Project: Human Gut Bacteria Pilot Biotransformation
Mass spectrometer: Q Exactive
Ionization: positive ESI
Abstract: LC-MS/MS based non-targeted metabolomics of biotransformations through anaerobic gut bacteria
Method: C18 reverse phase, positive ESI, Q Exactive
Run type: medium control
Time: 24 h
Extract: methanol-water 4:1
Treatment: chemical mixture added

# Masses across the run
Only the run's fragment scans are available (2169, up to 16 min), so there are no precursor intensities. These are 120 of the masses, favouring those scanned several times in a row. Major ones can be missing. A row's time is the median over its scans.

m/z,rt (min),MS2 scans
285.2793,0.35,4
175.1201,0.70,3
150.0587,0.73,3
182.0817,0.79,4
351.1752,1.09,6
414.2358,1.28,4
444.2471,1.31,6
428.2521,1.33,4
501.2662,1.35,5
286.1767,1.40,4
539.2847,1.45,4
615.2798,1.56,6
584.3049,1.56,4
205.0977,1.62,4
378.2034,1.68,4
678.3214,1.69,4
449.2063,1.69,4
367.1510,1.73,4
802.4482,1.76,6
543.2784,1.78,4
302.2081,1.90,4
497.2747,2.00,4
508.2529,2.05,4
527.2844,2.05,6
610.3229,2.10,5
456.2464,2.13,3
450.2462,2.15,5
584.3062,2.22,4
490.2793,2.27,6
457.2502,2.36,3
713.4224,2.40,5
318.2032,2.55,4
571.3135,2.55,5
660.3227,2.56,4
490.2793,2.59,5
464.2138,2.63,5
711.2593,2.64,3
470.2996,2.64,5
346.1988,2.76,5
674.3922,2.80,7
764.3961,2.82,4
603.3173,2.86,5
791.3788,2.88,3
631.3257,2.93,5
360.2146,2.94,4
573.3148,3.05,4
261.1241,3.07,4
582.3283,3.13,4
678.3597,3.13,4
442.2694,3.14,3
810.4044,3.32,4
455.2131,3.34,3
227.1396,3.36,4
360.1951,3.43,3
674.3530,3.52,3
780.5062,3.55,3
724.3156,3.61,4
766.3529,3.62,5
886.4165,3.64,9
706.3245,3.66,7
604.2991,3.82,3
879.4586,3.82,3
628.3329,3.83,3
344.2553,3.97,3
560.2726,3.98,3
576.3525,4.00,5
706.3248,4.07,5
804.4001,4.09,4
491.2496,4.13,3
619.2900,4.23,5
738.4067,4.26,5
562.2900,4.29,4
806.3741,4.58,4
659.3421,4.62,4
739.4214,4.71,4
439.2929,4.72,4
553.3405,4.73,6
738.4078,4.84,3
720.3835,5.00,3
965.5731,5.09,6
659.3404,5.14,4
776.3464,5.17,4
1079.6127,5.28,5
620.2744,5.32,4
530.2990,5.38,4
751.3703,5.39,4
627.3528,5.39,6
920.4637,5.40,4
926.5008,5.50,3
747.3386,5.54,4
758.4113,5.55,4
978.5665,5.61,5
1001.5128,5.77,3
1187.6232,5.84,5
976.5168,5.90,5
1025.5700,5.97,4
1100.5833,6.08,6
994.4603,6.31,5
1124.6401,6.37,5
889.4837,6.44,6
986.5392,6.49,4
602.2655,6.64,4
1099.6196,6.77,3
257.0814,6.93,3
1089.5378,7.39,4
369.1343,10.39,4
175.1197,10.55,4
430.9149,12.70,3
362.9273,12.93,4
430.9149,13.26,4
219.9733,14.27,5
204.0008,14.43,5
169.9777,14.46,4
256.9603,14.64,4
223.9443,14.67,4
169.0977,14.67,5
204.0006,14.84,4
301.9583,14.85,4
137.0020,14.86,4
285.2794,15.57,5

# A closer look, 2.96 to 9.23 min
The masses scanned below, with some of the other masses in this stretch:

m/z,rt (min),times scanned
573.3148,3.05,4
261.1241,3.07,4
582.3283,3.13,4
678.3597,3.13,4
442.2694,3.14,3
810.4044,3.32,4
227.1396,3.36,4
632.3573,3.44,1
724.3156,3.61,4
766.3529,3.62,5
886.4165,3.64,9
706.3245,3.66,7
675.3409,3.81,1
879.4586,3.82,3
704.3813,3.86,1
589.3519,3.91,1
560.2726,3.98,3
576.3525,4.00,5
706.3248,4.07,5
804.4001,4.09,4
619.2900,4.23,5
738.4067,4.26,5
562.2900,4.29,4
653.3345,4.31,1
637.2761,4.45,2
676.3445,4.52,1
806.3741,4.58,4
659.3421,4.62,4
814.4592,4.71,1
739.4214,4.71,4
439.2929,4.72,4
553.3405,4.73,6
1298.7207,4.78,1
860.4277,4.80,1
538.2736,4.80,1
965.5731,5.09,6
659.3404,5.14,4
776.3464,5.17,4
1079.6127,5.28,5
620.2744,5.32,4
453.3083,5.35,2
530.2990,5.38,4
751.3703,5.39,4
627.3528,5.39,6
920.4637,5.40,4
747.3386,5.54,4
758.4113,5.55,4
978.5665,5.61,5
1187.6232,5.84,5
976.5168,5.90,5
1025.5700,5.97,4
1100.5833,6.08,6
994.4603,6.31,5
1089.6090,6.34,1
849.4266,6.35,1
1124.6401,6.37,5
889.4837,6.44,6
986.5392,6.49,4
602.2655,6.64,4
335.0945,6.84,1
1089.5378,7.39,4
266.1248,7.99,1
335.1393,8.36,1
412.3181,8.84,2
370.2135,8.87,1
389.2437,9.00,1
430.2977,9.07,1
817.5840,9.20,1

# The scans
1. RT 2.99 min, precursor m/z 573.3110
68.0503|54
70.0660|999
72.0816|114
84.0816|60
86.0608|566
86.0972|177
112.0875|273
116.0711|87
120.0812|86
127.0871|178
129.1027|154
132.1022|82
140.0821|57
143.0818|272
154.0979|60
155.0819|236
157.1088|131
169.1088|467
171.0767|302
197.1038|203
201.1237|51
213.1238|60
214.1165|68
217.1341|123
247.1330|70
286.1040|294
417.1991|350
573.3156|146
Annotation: Fragments with one fitting formula: 171.0767 C7H11N2O3+, 169.1088 C7H13N4O+, 157.1088 C6H13N4O+, 155.0819 C7H11N2O2+, 154.0979 C7H12N3O+, 143.0818 C6H11N2O2+, 140.0821 C6H10N3O+, 132.1022 C6H14NO2+, 129.1027 C6H13N2O+, 127.0871 C6H11N2O+, 120.0812 C8H10N+, 116.0711 C5H10NO2+, 112.0875 C5H10N3+, 86.0972 C5H12N+, 86.0608 C4H8NO+, 84.0816 C5H10N+, 72.0816 C4H10N+, 70.0660 C4H8N+, 68.0503 C4H6N+. Often a marker: 86.0972 (leucine or isoleucine immonium), 70.0660 (proline immonium); isomers are possible. Formula candidates: C21H45N6O12+ 0.21. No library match.

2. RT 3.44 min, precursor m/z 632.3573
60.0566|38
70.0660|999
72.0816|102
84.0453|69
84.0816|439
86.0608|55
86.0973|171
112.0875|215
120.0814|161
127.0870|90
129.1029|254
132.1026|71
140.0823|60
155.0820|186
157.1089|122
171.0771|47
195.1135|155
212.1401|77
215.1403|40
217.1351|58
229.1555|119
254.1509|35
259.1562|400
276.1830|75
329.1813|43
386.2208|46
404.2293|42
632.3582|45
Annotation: Fragments with one fitting formula: 157.1089 C6H13N4O+, 155.0820 C7H11N2O2+, 140.0823 C6H10N3O+, 132.1026 C6H14NO2+, 129.1029 C6H13N2O+, 127.0870 C6H11N2O+, 120.0814 C8H10N+, 112.0875 C5H10N3+, 86.0973 C5H12N+, 86.0608 C4H8NO+, 84.0816 C5H10N+, 84.0453 C4H6NO+, 72.0816 C4H10N+. Often a marker: 120.0814 (phenylalanine immonium), 86.0973 (leucine or isoleucine immonium), 84.0816 (lysine or pipecolate immonium); isomers are possible. Formula: undetermined. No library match.

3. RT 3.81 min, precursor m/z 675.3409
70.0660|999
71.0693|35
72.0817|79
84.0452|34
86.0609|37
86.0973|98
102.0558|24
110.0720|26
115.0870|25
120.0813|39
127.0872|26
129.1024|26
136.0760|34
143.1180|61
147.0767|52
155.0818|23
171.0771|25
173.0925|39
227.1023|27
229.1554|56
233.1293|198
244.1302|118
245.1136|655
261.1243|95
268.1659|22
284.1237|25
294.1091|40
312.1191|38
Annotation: Fragments with one fitting formula: 147.0767 C5H11N2O3+, 86.0973 C5H12N+. Formula: undetermined. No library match.

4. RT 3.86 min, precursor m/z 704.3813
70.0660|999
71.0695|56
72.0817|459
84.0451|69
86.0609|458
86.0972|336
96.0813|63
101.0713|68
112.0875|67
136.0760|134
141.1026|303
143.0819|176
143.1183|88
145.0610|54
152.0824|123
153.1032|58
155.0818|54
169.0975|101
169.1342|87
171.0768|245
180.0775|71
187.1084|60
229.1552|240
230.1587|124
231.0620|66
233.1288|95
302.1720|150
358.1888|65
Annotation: Fragments with one fitting formula: 171.0768 C7H11N2O3+, 169.1342 C9H17N2O+, 169.0975 C8H13N2O2+, 155.0818 C7H11N2O2+, 153.1032 C8H13N2O+, 152.0824 C7H10N3O+, 145.0610 C5H9N2O3+, 143.1183 C7H15N2O+, 143.0819 C6H11N2O2+, 141.1026 C7H13N2O+, 136.0760 C8H10NO+, 112.0875 C5H10N3+, 101.0713 C4H9N2O+, 96.0813 C6H10N+, 86.0972 C5H12N+, 86.0609 C4H8NO+, 84.0451 C4H6NO+, 72.0817 C4H10N+, 70.0660 C4H8N+. Often a marker: 86.0972 (leucine or isoleucine immonium), 70.0660 (proline immonium); isomers are possible. Formula: undetermined. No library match.

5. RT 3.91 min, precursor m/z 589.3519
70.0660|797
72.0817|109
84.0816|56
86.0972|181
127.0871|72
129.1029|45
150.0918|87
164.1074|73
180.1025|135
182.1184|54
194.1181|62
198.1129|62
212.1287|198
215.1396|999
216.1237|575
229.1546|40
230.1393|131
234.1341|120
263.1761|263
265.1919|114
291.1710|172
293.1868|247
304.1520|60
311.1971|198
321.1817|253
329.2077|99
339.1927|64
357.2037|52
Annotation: Fragments with one fitting formula: 164.1074 C10H14NO+, 150.0918 C9H12NO+, 127.0871 C6H11N2O+, 86.0972 C5H12N+, 84.0816 C5H10N+, 72.0817 C4H10N+, 70.0660 C4H8N+. Often a marker: 86.0972 (leucine or isoleucine immonium), 70.0660 (proline immonium); isomers are possible. Formula candidates: C32H49N2O8+ 0.08. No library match.

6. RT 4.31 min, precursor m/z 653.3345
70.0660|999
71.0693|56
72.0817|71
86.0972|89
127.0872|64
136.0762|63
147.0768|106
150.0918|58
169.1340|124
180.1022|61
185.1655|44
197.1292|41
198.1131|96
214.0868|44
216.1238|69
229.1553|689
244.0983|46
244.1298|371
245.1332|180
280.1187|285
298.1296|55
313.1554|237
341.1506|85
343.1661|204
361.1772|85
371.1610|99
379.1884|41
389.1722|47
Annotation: Fragments with one fitting formula: 169.1340 C9H17N2O+, 150.0918 C9H12NO+, 147.0768 C5H11N2O3+, 136.0762 C8H10NO+, 127.0872 C6H11N2O+, 86.0972 C5H12N+, 72.0817 C4H10N+, 70.0660 C4H8N+. Often a marker: 70.0660 (proline immonium); isomers are possible. Formula: undetermined. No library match.

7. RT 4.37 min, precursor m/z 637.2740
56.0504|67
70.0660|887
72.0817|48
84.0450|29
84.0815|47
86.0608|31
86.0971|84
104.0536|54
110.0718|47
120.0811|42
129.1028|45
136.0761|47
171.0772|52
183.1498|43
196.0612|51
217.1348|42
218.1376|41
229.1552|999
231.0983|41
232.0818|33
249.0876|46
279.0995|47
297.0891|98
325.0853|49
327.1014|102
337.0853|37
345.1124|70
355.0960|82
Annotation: Best ion formula, uncertain: C26H45N4O12S+. Confidence 0.63. Class: Carboxylic acids and derivatives.
Annotated peaks:
- 56.0504 = C3H6N+
- 70.0660 = C4H8N+
- 72.0817 = C4H10N+
- 84.0815 = C5H10N+
- 86.0971 = C5H12N+
- 104.0536 = C4H10NS+
- 110.0718 = C5H8N3+
- 120.0811 = C8H10N+
- 129.1028 = C6H13N2O+
- 136.0761 = C8H10NO+
- 171.0772 = C7H11N2O3+
- 183.1498 = C10H19N2O+
- 196.0612 = C9H10NO4+
- 217.1348 = C13H17N2O+
- 229.1552 = C11H21N2O3+
- 231.0983 = C9H15N2O5+
- 249.0876 = C12H13N2O4+
- 279.0995 = C13H15N2O5+
- 355.0960 = C15H19N2O6S+

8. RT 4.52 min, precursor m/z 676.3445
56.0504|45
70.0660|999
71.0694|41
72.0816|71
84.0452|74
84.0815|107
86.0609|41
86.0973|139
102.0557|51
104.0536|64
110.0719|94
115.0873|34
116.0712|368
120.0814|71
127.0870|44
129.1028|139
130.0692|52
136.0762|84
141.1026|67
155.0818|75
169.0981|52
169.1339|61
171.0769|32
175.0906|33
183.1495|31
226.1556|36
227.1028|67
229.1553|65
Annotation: Fragments with one fitting formula: 169.1339 C9H17N2O+, 169.0981 C8H13N2O2+, 155.0818 C7H11N2O2+, 141.1026 C7H13N2O+, 136.0762 C8H10NO+, 129.1028 C6H13N2O+, 120.0814 C8H10N+, 116.0712 C5H10NO2+, 110.0719 C5H8N3+, 102.0557 C4H8NO2+, 86.0973 C5H12N+, 84.0815 C5H10N+, 84.0452 C4H6NO+, 72.0816 C4H10N+, 70.0660 C4H8N+. Often a marker: 70.0660 (proline immonium); isomers are possible. Formula: undetermined. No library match.

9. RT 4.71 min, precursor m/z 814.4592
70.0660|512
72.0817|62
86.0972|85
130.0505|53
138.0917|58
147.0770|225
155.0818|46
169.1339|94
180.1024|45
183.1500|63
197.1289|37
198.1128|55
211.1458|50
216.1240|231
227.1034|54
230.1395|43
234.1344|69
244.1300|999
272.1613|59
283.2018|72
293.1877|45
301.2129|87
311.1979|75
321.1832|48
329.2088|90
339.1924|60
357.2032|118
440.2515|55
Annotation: Fragments with one fitting formula: 169.1339 C9H17N2O+, 147.0770 C5H11N2O3+, 138.0917 C8H12NO+, 130.0505 C5H8NO3+, 86.0972 C5H12N+, 72.0817 C4H10N+, 70.0660 C4H8N+. Often a marker: 70.0660 (proline immonium); isomers are possible. Formula: undetermined. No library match.

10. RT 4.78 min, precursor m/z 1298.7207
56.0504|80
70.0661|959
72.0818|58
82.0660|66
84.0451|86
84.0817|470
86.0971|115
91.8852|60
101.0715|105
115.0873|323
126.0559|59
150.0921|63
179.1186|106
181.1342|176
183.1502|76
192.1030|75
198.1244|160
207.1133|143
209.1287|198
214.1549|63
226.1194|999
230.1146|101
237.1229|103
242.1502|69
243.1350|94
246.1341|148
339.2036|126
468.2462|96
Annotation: Fragments with one fitting formula: 150.0921 C9H12NO+, 126.0559 C6H8NO2+, 115.0873 C5H11N2O+, 101.0715 C4H9N2O+, 86.0971 C5H12N+, 84.0451 C4H6NO+, 82.0660 C5H8N+. Formula: undetermined. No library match.

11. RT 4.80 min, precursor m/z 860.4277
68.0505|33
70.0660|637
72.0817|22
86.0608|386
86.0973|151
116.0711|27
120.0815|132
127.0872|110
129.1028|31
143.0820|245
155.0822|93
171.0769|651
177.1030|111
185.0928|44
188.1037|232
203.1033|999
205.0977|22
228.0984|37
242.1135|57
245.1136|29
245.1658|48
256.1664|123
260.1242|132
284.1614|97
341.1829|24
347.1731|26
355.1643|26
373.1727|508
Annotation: Fragments with one fitting formula: 171.0769 C7H11N2O3+, 155.0822 C7H11N2O2+, 143.0820 C6H11N2O2+, 127.0872 C6H11N2O+, 120.0815 C8H10N+, 86.0973 C5H12N+, 86.0608 C4H8NO+. Often a marker: 86.0973 (leucine or isoleucine immonium); isomers are possible. Formula: undetermined. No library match.

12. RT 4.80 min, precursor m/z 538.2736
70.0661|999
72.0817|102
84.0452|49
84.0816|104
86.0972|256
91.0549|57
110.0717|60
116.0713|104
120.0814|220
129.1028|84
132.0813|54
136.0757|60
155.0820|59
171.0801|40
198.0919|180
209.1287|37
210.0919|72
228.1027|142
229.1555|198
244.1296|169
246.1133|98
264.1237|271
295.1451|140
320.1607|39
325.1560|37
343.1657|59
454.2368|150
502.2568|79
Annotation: Fragments with one fitting formula: 155.0820 C7H11N2O2+, 132.0813 C9H10N+, 129.1028 C6H13N2O+, 120.0814 C8H10N+, 116.0713 C5H10NO2+, 110.0717 C5H8N3+, 91.0549 C7H7+, 86.0972 C5H12N+, 84.0816 C5H10N+. Often a marker: 120.0814 (phenylalanine immonium), 86.0972 (leucine or isoleucine immonium); isomers are possible. Formula: undetermined. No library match.

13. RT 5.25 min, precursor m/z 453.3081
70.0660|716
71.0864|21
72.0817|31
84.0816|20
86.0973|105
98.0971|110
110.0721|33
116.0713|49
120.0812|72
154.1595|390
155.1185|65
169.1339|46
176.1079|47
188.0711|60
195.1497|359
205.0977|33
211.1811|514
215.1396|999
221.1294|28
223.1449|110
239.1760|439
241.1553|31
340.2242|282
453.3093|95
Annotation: Likely formula C23H40N4O5 ([M+H]+, ion C23H41N4O5+). Confidence 0.73.
Annotated peaks:
- 70.0660 = C4H8N+
- 86.0973 = C5H12N+
- 98.0971 = C6H12N+
- 116.0713 = C5H10NO2+
- 120.0812 = C8H10N+
- 154.1595 = C10H20N+
- 155.1185 = C8H15N2O+
- 169.1339 = C9H17N2O+
- 176.1079 = C11H14NO+
- 188.0711 = C11H10NO2+
- 195.1497 = C11H19N2O+
- 211.1811 = C12H23N2O+
- 215.1396 = C10H19N2O3+
- 223.1449 = C12H19N2O2+
- 239.1760 = C13H23N2O2+
- 340.2242 = C17H30N3O4+
- 453.3093 = precursor

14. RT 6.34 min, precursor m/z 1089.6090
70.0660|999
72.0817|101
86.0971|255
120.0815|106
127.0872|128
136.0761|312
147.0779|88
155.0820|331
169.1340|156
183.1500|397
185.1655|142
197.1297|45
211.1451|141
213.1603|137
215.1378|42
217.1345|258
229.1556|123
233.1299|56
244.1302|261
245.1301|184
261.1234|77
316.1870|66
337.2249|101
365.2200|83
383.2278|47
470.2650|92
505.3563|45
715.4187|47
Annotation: Fragments with one fitting formula: 169.1340 C9H17N2O+, 155.0820 C7H11N2O2+, 136.0761 C8H10NO+, 127.0872 C6H11N2O+, 120.0815 C8H10N+, 86.0971 C5H12N+, 70.0660 C4H8N+. Often a marker: 136.0761 (tyrosine immonium), 86.0971 (leucine or isoleucine immonium), 70.0660 (proline immonium); isomers are possible. Formula: undetermined. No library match.

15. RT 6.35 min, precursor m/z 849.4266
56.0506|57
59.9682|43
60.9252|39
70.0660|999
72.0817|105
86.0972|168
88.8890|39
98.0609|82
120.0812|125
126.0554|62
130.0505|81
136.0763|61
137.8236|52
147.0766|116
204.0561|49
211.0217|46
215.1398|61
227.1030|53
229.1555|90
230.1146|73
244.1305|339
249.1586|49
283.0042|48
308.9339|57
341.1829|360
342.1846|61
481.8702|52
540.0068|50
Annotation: Fragments with one fitting formula: 147.0766 C5H11N2O3+, 136.0763 C8H10NO+, 130.0505 C5H8NO3+, 126.0554 C6H8NO2+, 120.0812 C8H10N+, 98.0609 C5H8NO+, 86.0972 C5H12N+, 70.0660 C4H8N+. Often a marker: 86.0972 (leucine or isoleucine immonium), 70.0660 (proline immonium); isomers are possible. Formula: undetermined. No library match.

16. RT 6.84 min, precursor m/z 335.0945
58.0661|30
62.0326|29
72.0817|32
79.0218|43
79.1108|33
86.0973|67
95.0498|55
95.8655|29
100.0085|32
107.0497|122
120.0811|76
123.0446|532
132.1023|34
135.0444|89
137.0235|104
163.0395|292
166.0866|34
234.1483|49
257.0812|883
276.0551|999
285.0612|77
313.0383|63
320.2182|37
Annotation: Best ion formula, uncertain: C17H19O5S+. Confidence 0.61.
Ranked candidates for C17H18O5S [M+H]+:
- OCCSC1c2ccc(O)cc2OC(c2ccc(O)cc2)C1O (in silico), p=16%
- other, p=84%
Annotated peaks:
- 79.0218 = C2H7OS+
- 95.0498 = C6H7O+
- 107.0497 = C7H7O+
- 123.0446 = C7H7O2+
- 135.0444 = C8H7O2+
- 137.0235 = C7H5O3+
- 163.0395 = C9H7O3+
- 257.0812 = C15H13O4+ (loss of C2H6OS)

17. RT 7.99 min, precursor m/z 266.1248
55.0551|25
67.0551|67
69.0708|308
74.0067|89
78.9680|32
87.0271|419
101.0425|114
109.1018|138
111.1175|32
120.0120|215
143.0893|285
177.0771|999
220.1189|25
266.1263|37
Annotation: Fragments with one fitting formula: 69.0708 C5H9+, 67.0551 C5H7+. Formula candidates: C11H24NO2S2+ 0.27. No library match.

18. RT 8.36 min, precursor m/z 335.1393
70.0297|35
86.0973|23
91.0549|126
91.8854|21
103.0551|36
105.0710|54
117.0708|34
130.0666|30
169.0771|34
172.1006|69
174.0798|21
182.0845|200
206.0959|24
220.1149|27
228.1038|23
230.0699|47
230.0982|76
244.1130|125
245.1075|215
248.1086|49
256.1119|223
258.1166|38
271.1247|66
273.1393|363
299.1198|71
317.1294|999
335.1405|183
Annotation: Likely formula C20H18N2O3 ([M+H]+, ion C20H19N2O3+). Confidence 0.73.
Annotated peaks:
- 91.0549 = C7H7+
- 105.0710 = C8H9+
- 182.0845 = C12H10N2+•
- 230.0982 = C17H12N+
- 244.1130 = C18H14N+ (loss of C2H5NO3)
- 245.1075 = C17H13N2+ (loss of C3H6O3)
- 248.1086 = C17H14NO+ (loss of C3H5NO2)
- 256.1119 = C19H14N+ (loss of CH5NO3)
- 271.1247 = C19H15N2+ (loss of CH2O2 + H2O)
- 273.1393 = C19H17N2+ (loss of CH2O3)
- 299.1198 = C20H15N2O+ (loss of 2 H2O)
- 317.1294 = C20H17N2O2+ (loss of H2O)
- 335.1405 = precursor

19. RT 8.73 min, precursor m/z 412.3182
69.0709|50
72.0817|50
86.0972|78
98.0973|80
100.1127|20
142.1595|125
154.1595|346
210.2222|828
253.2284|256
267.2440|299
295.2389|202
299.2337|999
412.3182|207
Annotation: Best ion formula, uncertain: C22H42N3O4+. Confidence 0.59.
Annotated peaks:
- 69.0709 = C5H9+
- 72.0817 = C4H10N+
- 86.0972 = C5H12N+
- 98.0973 = C6H12N+
- 142.1595 = C9H20N+
- 154.1595 = C10H20N+
- 210.2222 = C14H28N+
- 253.2284 = C15H29N2O+
- 267.2440 = C16H31N2O+
- 295.2389 = C17H31N2O2+
- 299.2337 = C16H31N2O3+
- 412.3182 = precursor

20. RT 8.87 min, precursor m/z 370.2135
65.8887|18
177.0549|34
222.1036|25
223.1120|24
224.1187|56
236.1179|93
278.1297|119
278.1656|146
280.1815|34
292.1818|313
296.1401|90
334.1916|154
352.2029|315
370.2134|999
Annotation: Likely formula C21H27N3O3 ([M+H]+, ion C21H28N3O3+). Confidence 0.84.
Annotated peaks:
- 177.0549 = C10H9O3+
- 222.1036 = C14H12N3+
- 223.1120 = C16H15O+
- 224.1187 = C14H14N3+
- 278.1656 = C18H20N3+ (loss of C3H8O3)
- 280.1815 = C18H22N3+ (loss of C3H6O3)
- 292.1818 = C19H22N3+ (loss of C2H6O3)
- 296.1401 = C17H18N3O2+ (loss of C4H10O)
- 334.1916 = C21H24N3O+ (loss of 2 H2O)
- 352.2029 = C21H26N3O2+ (loss of H2O)
- 370.2134 = precursor

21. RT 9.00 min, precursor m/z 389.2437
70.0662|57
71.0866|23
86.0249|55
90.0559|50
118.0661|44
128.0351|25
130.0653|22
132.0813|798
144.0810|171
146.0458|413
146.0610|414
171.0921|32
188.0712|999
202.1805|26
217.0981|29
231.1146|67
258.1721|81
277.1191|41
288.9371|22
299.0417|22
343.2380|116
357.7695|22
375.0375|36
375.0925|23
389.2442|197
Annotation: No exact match. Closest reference: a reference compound, CCCCCCCCCNC(Cc1c[nH]c2ccccc12)C(=O)O ([M+H]+ 331.2380), shifted by +58.0055 (+C2H2O2). 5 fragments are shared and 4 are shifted. That gives C22H32N2O4 ([M+H]+). Treat the relationship as a lead only.
Annotated peaks:
- 71.0866 = C5H11+
- 118.0661 = C8H8N+
- 132.0813 = C9H10N+
- 144.0810 = C10H10N+
- 146.0458 = C5H8NO4+
- 146.0610 = C9H8NO+
- 188.0712 = C11H10NO2+
- 202.1805 = C11H24NO2+
- 343.2380 = C21H31N2O2+ (loss of CH2O2)
- 389.2442 = precursor

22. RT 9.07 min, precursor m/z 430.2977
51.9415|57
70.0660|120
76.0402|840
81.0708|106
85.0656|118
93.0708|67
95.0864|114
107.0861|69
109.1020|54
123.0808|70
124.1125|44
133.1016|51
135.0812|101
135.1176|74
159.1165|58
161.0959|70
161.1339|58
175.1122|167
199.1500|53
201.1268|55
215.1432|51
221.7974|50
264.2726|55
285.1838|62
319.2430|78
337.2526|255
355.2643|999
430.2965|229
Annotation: Composition C26H40NO4+; not identified further. Confidence 0.96. Class: Steroids and steroid derivatives.
Annotated peaks:
- 70.0660 = C4H8N+
- 76.0402 = C2H6NO2+
- 81.0708 = C6H9+
- 85.0656 = C5H9O+
- 93.0708 = C7H9+
- 95.0864 = C7H11+
- 107.0861 = C8H11+
- 109.1020 = C8H13+
- 123.0808 = C8H11O+
- 124.1125 = C8H14N+
- 133.1016 = C10H13+
- 135.0812 = C9H11O+
- 135.1176 = C10H15+
- 159.1165 = C12H15+
- 161.0959 = C11H13O+
- 161.1339 = C12H17+
- 175.1122 = C12H15O+
- 215.1432 = C15H19O+
- 319.2430 = C24H31+
- 337.2526 = C24H33O+ (loss of C2H7NO3)
- 355.2643 = C24H35O2+ (loss of C2H5NO2)
- 430.2965 = precursor

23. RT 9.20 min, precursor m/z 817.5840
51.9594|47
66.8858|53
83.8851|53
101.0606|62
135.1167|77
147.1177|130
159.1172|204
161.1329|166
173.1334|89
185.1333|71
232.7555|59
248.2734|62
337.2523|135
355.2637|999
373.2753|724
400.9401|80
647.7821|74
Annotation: Composition C48H81O10+; not identified further. Confidence 1.00. Class: Steroids and steroid derivatives.
Annotated peaks:
- 101.0606 = C5H9O2+
- 135.1167 = C10H15+
- 147.1177 = C11H15+
- 159.1172 = C12H15+
- 161.1329 = C12H17+
- 173.1334 = C13H17+
- 185.1333 = C14H17+
- 355.2637 = C24H35O2+
- 373.2753 = C24H37O3+

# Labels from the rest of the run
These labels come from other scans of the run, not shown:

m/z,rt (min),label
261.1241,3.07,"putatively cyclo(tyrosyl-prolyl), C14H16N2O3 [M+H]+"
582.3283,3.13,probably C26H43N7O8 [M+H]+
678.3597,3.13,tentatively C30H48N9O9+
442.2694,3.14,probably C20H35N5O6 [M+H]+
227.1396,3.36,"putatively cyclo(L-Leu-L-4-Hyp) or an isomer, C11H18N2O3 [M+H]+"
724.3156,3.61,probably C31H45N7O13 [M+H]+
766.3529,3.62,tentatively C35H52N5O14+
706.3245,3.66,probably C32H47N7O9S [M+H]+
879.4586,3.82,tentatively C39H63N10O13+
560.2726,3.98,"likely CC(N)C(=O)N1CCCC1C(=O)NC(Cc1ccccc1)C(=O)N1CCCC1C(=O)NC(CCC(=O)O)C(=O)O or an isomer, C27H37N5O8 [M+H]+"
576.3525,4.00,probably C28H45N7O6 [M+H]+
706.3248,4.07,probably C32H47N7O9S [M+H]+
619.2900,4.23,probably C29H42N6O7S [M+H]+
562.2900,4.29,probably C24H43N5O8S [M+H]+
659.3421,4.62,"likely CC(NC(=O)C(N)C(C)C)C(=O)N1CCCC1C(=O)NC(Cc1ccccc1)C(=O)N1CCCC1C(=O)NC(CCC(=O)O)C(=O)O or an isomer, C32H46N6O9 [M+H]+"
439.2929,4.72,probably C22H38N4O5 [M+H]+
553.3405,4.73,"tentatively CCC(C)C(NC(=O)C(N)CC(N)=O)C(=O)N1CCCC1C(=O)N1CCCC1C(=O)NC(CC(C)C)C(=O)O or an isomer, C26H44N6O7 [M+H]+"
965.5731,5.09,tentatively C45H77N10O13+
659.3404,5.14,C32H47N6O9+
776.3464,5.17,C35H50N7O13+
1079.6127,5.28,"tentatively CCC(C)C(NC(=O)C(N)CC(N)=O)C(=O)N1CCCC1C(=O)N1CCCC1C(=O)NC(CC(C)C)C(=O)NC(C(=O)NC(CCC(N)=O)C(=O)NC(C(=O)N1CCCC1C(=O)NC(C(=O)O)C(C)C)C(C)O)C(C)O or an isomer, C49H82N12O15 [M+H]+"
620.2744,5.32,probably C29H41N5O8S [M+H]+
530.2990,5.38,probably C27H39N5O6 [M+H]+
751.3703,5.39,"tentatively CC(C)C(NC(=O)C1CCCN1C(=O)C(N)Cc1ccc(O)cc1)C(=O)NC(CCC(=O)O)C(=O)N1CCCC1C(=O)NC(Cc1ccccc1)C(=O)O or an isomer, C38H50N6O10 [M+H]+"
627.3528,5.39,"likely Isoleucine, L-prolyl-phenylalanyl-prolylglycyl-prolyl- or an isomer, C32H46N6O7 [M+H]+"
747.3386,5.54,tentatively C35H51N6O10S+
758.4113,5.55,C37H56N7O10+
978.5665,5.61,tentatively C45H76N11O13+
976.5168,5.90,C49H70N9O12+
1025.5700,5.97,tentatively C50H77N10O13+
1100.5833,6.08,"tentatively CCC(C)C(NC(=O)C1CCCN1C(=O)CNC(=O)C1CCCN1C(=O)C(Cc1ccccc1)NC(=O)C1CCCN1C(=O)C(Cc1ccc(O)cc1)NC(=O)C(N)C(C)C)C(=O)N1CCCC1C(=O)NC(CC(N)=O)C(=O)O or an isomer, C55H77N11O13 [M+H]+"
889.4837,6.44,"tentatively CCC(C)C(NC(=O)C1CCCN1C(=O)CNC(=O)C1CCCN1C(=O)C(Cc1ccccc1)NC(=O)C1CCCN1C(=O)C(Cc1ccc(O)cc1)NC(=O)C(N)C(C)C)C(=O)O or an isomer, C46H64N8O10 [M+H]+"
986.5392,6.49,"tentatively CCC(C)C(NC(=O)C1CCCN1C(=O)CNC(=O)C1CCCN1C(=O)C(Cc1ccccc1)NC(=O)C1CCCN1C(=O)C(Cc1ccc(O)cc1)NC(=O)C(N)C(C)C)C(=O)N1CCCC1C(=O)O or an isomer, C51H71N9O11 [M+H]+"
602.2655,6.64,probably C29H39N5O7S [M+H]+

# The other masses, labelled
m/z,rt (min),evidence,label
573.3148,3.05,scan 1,no label
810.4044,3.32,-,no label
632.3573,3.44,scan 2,no label
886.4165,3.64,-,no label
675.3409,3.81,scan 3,no label
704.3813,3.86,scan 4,no label
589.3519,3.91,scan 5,no label
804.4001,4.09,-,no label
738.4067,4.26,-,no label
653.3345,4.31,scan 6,no label
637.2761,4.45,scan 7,tentatively C26H45N4O12S+
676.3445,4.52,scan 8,no label
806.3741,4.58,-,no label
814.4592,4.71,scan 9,no label
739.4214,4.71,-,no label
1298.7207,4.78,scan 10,no label
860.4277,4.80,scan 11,no label
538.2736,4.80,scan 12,no label
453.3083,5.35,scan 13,probably C23H40N4O5 [M+H]+
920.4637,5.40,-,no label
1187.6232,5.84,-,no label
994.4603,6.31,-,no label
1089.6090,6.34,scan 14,no label
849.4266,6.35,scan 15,no label
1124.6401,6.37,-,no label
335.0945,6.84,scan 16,tentatively C17H19O5S+
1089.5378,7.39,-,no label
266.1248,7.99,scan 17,no label
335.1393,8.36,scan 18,probably C20H18N2O3 [M+H]+
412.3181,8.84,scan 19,tentatively C22H42N3O4+
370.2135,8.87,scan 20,probably C21H27N3O3 [M+H]+
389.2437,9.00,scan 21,probably C22H32N2O4 [M+H]+
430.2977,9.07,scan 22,C26H40NO4+
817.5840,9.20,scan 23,C48H81O10+